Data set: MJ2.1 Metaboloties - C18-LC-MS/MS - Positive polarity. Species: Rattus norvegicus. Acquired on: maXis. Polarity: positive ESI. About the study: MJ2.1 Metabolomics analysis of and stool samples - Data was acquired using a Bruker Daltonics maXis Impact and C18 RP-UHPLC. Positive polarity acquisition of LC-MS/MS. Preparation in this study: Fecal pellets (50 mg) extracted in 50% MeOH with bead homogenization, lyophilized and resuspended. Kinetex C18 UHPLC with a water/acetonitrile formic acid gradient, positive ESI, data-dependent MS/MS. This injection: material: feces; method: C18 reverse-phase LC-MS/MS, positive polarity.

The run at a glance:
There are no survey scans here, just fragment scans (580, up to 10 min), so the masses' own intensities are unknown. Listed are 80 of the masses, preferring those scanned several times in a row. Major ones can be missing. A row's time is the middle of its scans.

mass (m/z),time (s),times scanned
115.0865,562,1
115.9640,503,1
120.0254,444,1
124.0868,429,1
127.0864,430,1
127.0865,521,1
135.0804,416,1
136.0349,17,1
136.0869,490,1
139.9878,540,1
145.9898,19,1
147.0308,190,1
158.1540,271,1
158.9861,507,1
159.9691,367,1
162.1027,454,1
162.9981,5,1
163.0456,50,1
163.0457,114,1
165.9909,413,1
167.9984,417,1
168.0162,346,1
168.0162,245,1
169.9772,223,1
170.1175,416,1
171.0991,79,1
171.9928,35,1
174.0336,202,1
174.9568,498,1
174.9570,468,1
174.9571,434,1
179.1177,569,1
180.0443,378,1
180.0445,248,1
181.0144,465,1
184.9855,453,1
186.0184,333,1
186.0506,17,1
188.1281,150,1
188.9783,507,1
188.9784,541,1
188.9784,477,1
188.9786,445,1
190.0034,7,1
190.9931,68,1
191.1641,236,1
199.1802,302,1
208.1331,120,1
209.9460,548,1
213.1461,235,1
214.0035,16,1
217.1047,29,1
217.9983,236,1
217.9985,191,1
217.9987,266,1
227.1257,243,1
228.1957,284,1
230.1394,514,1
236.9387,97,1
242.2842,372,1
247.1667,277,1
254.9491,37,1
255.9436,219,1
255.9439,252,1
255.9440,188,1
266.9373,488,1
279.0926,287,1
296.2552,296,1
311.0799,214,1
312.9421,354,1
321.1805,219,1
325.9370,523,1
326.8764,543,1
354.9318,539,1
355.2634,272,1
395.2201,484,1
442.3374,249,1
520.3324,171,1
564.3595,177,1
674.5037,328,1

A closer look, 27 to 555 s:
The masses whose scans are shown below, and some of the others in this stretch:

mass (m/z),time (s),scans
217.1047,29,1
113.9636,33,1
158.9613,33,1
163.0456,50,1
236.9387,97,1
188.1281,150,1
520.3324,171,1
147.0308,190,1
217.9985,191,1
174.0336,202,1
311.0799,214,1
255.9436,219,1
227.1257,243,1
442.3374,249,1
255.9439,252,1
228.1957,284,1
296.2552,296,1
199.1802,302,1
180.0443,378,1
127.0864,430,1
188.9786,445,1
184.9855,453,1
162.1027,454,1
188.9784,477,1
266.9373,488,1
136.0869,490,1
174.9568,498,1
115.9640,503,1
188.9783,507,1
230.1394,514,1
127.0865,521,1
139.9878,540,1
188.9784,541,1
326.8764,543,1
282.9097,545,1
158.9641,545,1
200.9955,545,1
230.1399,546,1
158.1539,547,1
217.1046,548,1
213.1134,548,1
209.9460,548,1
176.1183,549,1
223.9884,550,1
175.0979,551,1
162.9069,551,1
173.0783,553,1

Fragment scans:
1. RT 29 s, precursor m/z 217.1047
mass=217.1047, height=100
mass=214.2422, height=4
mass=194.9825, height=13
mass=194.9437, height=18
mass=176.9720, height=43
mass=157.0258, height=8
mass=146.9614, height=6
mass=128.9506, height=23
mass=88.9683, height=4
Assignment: Likely inorganic or metal-containing ion.

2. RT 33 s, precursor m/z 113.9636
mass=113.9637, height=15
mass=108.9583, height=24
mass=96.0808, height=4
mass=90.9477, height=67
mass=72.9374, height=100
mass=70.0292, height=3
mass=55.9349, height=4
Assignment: Reads as iron adduct ion (FeC2H4NO+).

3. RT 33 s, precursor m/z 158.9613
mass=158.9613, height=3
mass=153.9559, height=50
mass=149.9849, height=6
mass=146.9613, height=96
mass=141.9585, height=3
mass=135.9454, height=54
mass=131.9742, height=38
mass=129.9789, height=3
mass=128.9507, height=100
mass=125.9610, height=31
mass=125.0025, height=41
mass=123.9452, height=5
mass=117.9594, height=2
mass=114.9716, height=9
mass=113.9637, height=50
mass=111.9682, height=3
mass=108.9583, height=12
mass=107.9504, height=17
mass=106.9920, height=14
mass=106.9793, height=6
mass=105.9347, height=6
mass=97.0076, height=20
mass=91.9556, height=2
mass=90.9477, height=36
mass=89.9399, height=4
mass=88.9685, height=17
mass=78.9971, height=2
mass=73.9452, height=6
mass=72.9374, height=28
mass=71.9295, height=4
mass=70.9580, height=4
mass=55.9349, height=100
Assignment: Likely salt cluster ion.

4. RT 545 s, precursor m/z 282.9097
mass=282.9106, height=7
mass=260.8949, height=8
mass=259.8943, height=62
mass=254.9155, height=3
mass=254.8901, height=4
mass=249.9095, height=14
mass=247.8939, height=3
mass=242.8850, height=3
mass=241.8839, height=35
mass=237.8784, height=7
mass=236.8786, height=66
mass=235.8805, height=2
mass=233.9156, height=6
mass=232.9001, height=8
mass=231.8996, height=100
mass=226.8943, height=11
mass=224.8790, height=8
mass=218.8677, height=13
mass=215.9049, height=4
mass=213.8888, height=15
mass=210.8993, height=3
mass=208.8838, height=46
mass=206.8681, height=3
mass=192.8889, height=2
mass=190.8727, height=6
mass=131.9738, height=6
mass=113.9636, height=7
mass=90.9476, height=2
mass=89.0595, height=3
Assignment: Likely inorganic or metal-containing ion.

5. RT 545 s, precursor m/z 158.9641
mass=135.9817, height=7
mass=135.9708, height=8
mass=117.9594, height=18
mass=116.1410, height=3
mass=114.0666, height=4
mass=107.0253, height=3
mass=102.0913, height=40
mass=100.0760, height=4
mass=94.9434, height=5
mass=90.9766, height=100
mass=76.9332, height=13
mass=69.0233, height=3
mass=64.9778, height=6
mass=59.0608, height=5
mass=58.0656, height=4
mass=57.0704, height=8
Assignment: Likely salt cluster ion. A better scan would help confirm this.

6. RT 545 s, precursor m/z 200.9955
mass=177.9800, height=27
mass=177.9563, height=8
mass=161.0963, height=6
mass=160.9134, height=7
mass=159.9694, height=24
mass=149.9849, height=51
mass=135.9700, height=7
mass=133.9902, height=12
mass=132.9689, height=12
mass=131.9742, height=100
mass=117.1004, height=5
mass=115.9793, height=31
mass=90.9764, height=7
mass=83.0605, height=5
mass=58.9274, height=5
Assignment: Likely inorganic or metal-containing ion.

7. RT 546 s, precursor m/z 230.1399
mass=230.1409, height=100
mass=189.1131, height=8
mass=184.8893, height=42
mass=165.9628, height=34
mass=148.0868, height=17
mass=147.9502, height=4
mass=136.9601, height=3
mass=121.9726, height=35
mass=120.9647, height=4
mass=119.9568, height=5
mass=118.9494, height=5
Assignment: Ion formula probably C12H16N5+. Another ion of the same compound would help confirm this.

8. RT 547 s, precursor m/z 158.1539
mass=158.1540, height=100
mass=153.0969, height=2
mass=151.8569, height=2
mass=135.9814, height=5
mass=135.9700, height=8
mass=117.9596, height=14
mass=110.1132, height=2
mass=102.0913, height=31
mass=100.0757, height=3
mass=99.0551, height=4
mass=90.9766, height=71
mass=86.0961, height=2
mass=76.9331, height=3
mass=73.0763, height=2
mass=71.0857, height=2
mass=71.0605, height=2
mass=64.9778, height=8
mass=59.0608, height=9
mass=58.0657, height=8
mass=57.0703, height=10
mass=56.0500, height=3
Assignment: Ion C9H20NO+, likely [M+H]+ of C9H19NO; structure open.

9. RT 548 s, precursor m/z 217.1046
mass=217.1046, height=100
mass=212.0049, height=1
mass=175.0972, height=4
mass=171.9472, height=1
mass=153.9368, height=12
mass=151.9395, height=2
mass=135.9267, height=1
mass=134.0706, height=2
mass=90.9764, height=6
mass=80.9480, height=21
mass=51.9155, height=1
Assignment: Likely inorganic or metal-containing ion.

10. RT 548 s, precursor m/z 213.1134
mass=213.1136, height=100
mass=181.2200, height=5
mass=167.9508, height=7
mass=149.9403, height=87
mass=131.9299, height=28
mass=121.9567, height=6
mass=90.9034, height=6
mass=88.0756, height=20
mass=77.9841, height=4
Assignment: Likely inorganic or metal-containing ion.

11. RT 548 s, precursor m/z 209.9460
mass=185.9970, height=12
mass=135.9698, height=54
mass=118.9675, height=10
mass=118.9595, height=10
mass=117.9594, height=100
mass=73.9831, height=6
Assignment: Likely inorganic or metal-containing ion.

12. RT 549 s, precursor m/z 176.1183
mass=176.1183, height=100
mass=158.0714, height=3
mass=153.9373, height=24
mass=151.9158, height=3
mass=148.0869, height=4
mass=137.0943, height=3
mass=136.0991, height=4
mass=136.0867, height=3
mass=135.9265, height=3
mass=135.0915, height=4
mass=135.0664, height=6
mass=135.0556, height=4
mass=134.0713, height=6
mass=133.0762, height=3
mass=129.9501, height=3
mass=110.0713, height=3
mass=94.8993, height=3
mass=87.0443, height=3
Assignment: Ion formula probably C10H14N3+. A better scan would help confirm this.

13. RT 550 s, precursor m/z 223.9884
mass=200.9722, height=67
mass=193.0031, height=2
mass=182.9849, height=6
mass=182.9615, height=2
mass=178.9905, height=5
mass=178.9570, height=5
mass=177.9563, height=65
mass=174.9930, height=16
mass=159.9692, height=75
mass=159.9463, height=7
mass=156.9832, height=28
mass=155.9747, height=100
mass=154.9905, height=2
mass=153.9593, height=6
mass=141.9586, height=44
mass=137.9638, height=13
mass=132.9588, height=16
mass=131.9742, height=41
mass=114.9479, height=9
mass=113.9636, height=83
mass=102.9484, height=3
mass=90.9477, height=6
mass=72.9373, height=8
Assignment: Likely inorganic or metal-containing ion.

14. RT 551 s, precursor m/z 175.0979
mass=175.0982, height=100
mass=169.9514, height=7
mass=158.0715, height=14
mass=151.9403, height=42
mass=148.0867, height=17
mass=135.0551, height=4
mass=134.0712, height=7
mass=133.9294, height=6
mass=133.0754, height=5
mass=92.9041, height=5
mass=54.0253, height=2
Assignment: Composition C9H11N4+; not identified further. A better scan would help confirm this.

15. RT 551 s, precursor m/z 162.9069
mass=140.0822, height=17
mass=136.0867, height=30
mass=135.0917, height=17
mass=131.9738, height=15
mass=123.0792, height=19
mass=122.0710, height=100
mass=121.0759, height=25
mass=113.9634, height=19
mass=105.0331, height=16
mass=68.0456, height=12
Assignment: Formula: undetermined. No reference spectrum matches.

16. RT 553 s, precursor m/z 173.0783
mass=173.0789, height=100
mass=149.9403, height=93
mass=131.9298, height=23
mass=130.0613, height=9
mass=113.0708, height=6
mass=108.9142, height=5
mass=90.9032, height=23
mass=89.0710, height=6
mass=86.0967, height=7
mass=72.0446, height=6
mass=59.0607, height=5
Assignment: Likely inorganic or metal-containing ion. A better scan would help confirm this.

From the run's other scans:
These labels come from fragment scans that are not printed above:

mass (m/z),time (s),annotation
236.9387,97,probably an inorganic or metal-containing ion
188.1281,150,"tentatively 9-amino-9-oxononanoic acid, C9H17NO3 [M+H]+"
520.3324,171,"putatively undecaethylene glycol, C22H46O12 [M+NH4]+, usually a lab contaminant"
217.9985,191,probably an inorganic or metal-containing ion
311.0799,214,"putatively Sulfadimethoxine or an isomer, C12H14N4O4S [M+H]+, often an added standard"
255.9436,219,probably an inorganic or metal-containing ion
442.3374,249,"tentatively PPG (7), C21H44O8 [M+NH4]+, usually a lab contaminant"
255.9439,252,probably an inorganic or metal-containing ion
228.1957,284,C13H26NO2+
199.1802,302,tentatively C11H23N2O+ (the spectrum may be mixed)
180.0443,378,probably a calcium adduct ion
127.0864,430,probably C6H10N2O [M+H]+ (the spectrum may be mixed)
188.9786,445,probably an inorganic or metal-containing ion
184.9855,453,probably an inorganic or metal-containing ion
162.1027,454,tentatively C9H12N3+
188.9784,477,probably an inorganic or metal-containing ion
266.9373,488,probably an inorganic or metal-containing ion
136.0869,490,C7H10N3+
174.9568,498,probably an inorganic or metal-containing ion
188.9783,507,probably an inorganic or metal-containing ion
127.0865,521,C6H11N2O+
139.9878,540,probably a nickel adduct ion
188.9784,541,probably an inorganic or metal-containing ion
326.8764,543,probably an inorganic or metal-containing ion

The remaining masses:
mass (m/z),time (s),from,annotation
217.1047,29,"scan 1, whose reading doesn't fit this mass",no label
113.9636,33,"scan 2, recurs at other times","probably an iron adduct ion (perhaps background, or a peak's tail)"
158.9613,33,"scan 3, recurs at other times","probably a salt cluster ion (perhaps background, or a peak's tail)"
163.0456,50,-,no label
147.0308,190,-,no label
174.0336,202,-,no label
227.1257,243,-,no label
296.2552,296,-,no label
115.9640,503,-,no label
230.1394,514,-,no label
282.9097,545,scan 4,probably an inorganic or metal-containing ion
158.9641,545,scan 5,probably a salt cluster ion
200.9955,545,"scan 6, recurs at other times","probably an inorganic or metal-containing ion (perhaps background, or a peak's tail)"
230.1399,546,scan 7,tentatively C12H16N5+
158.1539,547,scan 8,probably C9H19NO [M+H]+
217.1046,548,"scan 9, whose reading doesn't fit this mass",no label
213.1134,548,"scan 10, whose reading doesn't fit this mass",no label
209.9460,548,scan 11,probably an inorganic or metal-containing ion
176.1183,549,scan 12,tentatively C10H14N3+
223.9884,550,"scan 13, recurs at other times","probably an inorganic or metal-containing ion (perhaps background, or a peak's tail)"
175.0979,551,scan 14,probably C9H11N4+
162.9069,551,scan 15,no label
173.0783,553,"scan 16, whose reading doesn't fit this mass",no label